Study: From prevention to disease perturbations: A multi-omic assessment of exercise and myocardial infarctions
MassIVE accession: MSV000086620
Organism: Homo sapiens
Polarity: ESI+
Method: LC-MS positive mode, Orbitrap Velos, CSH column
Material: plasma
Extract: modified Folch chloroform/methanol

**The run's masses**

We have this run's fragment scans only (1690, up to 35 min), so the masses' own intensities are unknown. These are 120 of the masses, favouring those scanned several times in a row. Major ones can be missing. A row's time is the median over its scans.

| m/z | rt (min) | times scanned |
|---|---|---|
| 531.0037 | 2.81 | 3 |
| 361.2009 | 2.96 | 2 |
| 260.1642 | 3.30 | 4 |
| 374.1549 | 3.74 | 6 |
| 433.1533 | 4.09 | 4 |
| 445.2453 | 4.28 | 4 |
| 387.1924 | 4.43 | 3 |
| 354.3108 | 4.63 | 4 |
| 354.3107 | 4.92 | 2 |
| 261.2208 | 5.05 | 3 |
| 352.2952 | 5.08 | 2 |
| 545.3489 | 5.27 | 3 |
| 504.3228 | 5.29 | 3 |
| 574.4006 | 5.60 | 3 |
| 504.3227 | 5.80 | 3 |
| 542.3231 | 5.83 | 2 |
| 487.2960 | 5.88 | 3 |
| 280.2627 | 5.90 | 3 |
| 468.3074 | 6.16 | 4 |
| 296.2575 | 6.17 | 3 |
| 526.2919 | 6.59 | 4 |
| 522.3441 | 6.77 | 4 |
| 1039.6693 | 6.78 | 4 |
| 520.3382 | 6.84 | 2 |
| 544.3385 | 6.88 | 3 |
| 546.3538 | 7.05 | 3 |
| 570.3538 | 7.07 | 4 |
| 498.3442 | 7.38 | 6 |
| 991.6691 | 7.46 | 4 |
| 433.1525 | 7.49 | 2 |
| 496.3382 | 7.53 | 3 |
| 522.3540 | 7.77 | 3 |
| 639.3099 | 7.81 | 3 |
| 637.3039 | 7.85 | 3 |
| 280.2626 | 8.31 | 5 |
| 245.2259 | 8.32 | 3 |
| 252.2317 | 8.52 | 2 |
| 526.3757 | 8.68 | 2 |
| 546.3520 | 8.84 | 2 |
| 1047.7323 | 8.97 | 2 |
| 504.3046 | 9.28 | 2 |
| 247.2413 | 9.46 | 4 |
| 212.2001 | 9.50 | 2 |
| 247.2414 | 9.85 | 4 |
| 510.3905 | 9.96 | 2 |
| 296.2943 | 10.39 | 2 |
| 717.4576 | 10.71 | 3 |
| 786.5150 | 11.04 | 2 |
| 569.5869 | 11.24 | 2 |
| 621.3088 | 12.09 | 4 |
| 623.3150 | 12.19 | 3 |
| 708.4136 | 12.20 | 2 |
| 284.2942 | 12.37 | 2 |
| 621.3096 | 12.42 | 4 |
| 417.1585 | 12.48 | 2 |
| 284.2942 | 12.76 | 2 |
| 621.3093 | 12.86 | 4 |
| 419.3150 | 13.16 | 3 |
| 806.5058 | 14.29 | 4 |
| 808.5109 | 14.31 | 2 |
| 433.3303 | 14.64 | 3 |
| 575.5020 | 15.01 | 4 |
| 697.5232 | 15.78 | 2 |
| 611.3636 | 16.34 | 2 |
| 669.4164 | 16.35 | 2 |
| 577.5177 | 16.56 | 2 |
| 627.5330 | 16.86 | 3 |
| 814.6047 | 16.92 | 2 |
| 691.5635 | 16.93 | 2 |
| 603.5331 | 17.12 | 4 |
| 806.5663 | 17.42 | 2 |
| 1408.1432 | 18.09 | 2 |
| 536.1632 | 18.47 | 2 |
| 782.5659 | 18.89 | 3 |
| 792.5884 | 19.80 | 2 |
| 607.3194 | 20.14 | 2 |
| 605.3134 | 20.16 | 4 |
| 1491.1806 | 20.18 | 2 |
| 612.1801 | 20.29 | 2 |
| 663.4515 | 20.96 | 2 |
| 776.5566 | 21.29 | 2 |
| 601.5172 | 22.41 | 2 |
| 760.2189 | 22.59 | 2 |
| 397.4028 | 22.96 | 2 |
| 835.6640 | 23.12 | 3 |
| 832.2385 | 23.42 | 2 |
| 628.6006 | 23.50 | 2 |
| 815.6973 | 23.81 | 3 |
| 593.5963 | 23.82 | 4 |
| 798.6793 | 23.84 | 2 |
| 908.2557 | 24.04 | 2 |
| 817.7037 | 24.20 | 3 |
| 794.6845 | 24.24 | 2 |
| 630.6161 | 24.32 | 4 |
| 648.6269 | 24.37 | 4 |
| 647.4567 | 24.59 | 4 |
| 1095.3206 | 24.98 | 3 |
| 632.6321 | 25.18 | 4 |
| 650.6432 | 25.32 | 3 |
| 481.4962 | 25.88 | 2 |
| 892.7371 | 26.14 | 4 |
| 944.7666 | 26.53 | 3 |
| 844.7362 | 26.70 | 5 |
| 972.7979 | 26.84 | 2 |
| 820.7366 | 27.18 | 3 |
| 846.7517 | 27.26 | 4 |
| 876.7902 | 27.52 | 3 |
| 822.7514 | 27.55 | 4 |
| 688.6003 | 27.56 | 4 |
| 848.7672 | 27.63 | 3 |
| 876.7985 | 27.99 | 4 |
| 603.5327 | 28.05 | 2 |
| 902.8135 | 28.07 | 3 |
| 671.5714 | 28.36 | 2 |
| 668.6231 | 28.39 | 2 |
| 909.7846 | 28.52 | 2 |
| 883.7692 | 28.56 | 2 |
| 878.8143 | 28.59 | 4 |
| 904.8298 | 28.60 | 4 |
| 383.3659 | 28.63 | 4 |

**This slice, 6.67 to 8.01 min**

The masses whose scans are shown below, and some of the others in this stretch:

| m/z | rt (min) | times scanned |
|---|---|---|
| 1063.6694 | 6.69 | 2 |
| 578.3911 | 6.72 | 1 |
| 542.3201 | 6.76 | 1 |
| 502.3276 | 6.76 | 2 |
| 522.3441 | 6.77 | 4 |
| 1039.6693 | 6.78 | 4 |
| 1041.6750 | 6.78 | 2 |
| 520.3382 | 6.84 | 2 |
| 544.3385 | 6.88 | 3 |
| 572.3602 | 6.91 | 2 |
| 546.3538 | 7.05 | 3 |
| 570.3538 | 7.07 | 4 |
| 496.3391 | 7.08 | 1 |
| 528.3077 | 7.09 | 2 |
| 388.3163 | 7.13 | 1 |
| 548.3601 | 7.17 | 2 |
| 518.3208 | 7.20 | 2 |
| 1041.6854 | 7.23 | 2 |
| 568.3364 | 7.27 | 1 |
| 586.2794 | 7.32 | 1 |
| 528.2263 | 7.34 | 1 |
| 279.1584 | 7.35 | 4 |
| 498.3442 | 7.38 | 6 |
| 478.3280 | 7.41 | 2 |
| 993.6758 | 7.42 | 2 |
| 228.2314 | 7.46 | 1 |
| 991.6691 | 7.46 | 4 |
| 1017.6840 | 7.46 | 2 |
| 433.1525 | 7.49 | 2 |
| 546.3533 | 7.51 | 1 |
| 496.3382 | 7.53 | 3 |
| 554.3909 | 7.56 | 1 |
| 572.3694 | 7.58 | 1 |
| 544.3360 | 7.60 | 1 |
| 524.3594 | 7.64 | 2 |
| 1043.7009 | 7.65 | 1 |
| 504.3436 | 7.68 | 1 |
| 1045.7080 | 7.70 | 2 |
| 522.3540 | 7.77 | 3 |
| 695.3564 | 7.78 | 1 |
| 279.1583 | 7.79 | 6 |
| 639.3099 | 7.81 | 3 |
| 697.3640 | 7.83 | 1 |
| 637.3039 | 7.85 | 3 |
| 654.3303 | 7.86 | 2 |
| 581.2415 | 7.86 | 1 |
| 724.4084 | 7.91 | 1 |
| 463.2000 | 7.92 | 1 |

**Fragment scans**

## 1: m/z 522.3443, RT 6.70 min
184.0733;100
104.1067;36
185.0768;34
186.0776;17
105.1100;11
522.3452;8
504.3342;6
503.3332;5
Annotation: A weak lead: LPC 18:2, C26H50NO7P, [M+H]+. What was isolated is the M+2 isotope of that ion. Confidence 0.59.

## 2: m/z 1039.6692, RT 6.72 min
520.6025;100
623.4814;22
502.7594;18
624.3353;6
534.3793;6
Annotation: Best ion formula, uncertain: C52H101N2O14P2+. A better scan would help confirm this. Much of the strong signal is not assigned to this ion.

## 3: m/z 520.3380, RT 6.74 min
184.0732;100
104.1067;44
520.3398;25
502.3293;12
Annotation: lysophosphatidylcholine; LPC 18:2; C26H50NO7P; [M+H]+.
Peak assignments:
520.3398 C26H51NO7P+ (precursor)
502.3293 C26H49NO6P+ (H2O lost)
184.0732 C5H15NO4P+
104.1067 C5H14NO+

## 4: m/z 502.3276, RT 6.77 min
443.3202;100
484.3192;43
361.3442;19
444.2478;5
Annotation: Best ion formula, uncertain: C26H49NO6P+. A better scan would help confirm this.

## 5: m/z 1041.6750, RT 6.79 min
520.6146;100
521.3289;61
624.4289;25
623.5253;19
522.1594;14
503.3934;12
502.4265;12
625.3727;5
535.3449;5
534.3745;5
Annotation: Best ion formula, uncertain: C52H101N2O14P2+. What was isolated is the M+2 isotope of that ion.

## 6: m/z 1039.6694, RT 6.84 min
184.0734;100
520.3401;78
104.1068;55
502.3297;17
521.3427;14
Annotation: Elutes with scan 3, and together they fit one molecule, C26H50NO7P, as [M+H]+ there and [2M+H]+ here. So this ion is probably C52H101N2O14P2+.
Peak assignments:
184.0734 C5H15NO4P+
104.1068 C5H14NO+

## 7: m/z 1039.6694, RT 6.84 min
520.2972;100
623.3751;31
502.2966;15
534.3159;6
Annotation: Appears at about the same time as scan 3, and the two masses fit one molecule, C26H50NO7P, as [M+H]+ there and [2M+H]+ here. The ion is then C52H101N2O14P2+.

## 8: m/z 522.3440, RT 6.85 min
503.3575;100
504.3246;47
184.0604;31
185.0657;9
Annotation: Best ion formula, uncertain: C26H51NO7P+. What was isolated is the M+2 isotope of that ion.

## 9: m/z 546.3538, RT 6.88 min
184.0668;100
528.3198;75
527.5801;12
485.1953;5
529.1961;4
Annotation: Best ion formula, uncertain: C28H53NO7P+. A better scan would help confirm this. Much of the strong signal is not assigned to this ion.

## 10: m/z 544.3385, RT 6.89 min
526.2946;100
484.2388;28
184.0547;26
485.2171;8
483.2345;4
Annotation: Ion formula C28H51NO7P+; adduct and structure open. A better scan would help confirm this. Much of the strong signal is not assigned to this ion.

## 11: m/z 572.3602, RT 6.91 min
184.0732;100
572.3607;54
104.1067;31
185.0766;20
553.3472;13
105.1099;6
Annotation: Probably LPC 22:5, C30H52NO7P, as [M+H]+. What was isolated is the M+2 isotope of that ion. Confidence 0.74.

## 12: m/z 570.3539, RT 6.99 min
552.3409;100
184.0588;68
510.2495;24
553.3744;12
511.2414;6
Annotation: Ion formula C30H53NO7P+; adduct and structure open. A better scan would help confirm this.

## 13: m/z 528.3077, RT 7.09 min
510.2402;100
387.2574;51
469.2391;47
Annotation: Ion formula C27H47NO7P+; adduct and structure open. A better scan would help confirm this.

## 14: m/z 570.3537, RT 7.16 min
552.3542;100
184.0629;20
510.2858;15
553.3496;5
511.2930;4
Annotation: Ion formula C30H53NO7P+; adduct and structure open. A better scan would help confirm this. Much of the strong signal is not assigned to this ion.

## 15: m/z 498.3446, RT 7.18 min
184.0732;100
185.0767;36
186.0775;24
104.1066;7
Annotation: Best ion formula, uncertain: C24H51NO7P+. What was isolated is the M+2 isotope of that ion. Confidence 0.72.

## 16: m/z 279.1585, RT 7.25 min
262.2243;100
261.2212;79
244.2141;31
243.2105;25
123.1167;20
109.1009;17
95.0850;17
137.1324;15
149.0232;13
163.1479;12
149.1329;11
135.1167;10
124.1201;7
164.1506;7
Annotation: Likely formula C16H22O4 ([M+H]+, ion C16H23O4+).

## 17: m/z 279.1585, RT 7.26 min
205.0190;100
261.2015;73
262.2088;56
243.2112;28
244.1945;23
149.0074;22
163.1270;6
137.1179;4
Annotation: Ion formula C16H23O4+; adduct and structure open. A better scan would help confirm this. Much of the strong signal is not assigned to this ion.

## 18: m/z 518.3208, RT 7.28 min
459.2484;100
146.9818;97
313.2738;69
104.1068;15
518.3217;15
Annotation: A weak lead: LPC 16:0, C24H50NO7P, [M+Na]+. Confidence 0.64.
Peak assignments:
518.3217 C24H50NNaO7P+ (precursor)
459.2484 C21H41NaO7P+ (C3H9N lost)
313.2738 C19H37O3+
146.9818 C2H5NaO4P+
104.1068 C5H14NO+

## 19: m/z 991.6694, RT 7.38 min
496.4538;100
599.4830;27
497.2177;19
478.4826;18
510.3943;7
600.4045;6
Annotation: Ion formula C48H101N2O14P2+; adduct and structure open. A better scan would help confirm this.

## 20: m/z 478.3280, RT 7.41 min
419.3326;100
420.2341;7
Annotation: Ion formula C24H49NO6P+; adduct and structure open. A better scan would help confirm this.

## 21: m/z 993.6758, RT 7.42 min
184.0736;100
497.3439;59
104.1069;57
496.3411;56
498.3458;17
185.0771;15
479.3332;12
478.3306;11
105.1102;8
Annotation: Best ion formula, uncertain: C48H101N2O14P2+. What was isolated is the M+2 isotope of that ion. Confidence 0.51.

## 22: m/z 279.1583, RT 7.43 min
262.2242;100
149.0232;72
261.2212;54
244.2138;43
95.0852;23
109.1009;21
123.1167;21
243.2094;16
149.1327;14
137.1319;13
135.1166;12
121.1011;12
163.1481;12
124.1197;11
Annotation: Likely formula C16H22O4 ([M+H]+, ion C16H23O4+).

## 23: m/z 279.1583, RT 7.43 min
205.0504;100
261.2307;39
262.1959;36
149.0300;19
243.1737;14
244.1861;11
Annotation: Best ion formula, uncertain: C16H23O4+. Much of the strong signal is not assigned to this ion.

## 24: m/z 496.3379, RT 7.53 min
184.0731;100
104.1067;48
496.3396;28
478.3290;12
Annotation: Level 3: LPC 16:0 | C24H50NO7P | [M+H]+.
Peak assignments:
496.3396 C24H51NO7P+ (precursor)
478.3290 C24H49NO6P+ (H2O lost)
184.0731 C5H15NO4P+
104.1067 C5H14NO+

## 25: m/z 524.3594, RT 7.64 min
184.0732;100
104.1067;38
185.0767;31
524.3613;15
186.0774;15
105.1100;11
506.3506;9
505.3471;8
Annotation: Best ion formula, uncertain: C26H53NO7P+. What was isolated is the M+2 isotope of that ion. Confidence 0.74.

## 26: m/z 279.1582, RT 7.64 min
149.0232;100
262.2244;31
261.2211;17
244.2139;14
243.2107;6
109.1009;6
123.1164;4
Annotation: Tentatively Dibutyl phthalate, CCCCOC(=O)c1ccccc1C(=O)OCCCC or a related isomer (C16H22O4, [M+H]+). A better scan would help confirm this. Confidence 0.52.
Peak assignments:
149.0232 C8H5O3+
123.1164 C9H15+
109.1009 C8H13+

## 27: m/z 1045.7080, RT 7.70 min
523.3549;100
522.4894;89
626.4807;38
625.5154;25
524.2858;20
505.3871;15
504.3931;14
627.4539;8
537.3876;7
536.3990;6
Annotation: Best ion formula, uncertain: C52H105N2O14P2+. What was isolated is the M+2 isotope of that ion.

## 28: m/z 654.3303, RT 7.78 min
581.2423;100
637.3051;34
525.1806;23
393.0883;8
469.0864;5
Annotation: Best ion formula, uncertain: C33H54NO8P2+. Confidence 0.58.
Peak assignments:
637.3051 C33H51O8P2+ (NH3 lost)
581.2423 C29H43O8P2+ (C4H11N lost)
525.1806 C25H35O8P2+
Ranked candidates for C33H50O8P2 [M+NH4]+:
CC(C)(C)c1ccc(OP2(=O)OCC3(CO2)COP(=O)(Oc2ccc(C(C)(C)C)cc2C(C)(C)C)OC3)c(C(C)(C)C)c1: 33%
none of these: 67%

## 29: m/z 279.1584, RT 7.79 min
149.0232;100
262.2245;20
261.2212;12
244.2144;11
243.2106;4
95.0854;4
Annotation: Likely formula C16H22O4 ([M+H]+, ion C16H23O4+). Confidence 0.94. Likely class: Benzene and substituted derivatives.
Peak assignments:
149.0232 C8H5O3+
95.0854 C7H11+

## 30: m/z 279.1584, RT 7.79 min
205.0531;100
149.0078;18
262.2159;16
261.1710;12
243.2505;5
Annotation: Best ion formula, uncertain: C16H23O4+. Much of the strong signal is not assigned to this ion.

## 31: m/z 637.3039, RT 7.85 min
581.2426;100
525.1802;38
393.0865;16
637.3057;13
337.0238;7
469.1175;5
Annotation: Losses from the precursor: C4H8 to 581.2426. Ranked ion formulas (unconfirmed): C29H49O15+ 0.74. If right, neutral C29H48O15, [M+H]+. If C29H49O15+: assigned ions: 581.2426 C25H41O15+, 525.1802 C21H33O15+, 469.1175 C17H25O15+, 393.0865 C11H21O15+.

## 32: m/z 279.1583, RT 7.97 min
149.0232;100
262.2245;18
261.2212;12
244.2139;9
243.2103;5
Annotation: Likely formula C16H22O4 ([M+H]+, ion C16H23O4+). A better scan would help confirm this. Confidence 0.87.
Peak assignments:
149.0232 C8H5O3+
Ranked candidates for C16H22O4 [M+H]+:
Dibutyl phthalate, CCCCOC(=O)c1ccccc1C(=O)OCCCC: 11%
Diisobutyl phthalate, CC(C)COC(=O)c1ccccc1C(=O)OCC(C)C: 6%
none of these: 83%

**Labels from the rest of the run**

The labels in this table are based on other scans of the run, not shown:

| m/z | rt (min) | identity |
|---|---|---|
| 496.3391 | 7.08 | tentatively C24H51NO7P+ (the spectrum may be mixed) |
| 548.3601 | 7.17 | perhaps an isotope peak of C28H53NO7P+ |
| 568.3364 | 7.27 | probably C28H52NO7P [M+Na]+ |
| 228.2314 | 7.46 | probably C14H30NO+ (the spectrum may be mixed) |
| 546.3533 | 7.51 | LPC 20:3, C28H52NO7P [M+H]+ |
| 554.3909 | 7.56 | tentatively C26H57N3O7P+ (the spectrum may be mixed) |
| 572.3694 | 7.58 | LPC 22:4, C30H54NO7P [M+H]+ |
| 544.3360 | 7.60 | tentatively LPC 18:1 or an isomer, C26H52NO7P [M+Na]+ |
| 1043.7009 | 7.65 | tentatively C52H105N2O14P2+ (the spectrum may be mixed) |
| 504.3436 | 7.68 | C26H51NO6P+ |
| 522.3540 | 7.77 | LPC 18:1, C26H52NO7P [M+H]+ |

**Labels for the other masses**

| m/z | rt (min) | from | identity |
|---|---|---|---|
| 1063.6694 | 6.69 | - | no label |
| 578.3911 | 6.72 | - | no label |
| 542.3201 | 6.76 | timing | probably [M+Na]+ of the molecule that gives 520.3382 (LPC 18:2) |
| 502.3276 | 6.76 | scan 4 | tentatively C26H49NO6P+ |
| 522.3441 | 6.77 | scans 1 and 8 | perhaps an isotope peak of C26H51NO7P+ |
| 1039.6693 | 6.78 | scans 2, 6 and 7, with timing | probably [2M+H]+ of the molecule that gives 520.3382 (LPC 18:2) |
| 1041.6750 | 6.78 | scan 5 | perhaps an isotope peak of C52H101N2O14P2+ |
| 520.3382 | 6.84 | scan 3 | LPC 18:2, C26H50NO7P [M+H]+ |
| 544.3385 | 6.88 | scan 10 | probably C28H51NO7P+ (the spectrum may be mixed) |
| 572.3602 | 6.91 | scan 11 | perhaps an isotope peak of C30H53NO7P+ |
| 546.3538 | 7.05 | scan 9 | tentatively C28H53NO7P+ (the spectrum may be mixed) |
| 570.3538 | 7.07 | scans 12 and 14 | probably C30H53NO7P+ |
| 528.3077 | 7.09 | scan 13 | probably C27H47NO7P+ |
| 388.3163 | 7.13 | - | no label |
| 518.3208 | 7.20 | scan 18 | tentatively LPC 16:0, C24H50NO7P [M+Na]+ |
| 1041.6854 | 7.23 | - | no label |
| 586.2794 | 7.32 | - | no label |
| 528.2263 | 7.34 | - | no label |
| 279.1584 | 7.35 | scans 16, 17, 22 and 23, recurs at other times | probably C16H22O4 [M+H]+ (perhaps background, or a peak's tail) |
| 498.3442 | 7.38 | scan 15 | perhaps an isotope peak of C24H51NO7P+ |
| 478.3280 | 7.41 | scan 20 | probably C24H49NO6P+ |
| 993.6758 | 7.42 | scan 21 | perhaps an isotope peak of C48H101N2O14P2+ |
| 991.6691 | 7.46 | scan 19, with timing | probably [2M+H]+ of the molecule that gives 496.3382 (LPC 16:0) |
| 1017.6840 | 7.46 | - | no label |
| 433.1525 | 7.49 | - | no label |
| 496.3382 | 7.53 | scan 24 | LPC 16:0, C24H50NO7P [M+H]+ |
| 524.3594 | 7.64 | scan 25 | perhaps an isotope peak of C26H53NO7P+ |
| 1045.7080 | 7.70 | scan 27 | perhaps an isotope peak of C52H105N2O14P2+ |
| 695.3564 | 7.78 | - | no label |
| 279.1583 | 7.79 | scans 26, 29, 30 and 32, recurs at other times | tentatively Dibutyl phthalate or an isomer, C16H22O4 [M+H]+, usually a lab contaminant (perhaps background, or a peak's tail) |
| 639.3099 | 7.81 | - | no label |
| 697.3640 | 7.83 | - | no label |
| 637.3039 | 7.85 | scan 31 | no label |
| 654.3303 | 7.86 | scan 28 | tentatively C33H54NO8P2+ |
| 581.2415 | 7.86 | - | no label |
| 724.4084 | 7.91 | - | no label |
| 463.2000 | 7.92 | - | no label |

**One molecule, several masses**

- At 6.84 min, 3 masses probably come from one molecule, LPC 18:2 (C26H50NO7P): 520.3382 [M+H]+, 542.3201 [M+Na]+ and 1039.6693 [2M+H]+.
- At 7.53 min, 2 masses probably come from one molecule, LPC 16:0 (C24H50NO7P): 496.3382 [M+H]+ and 991.6691 [2M+H]+.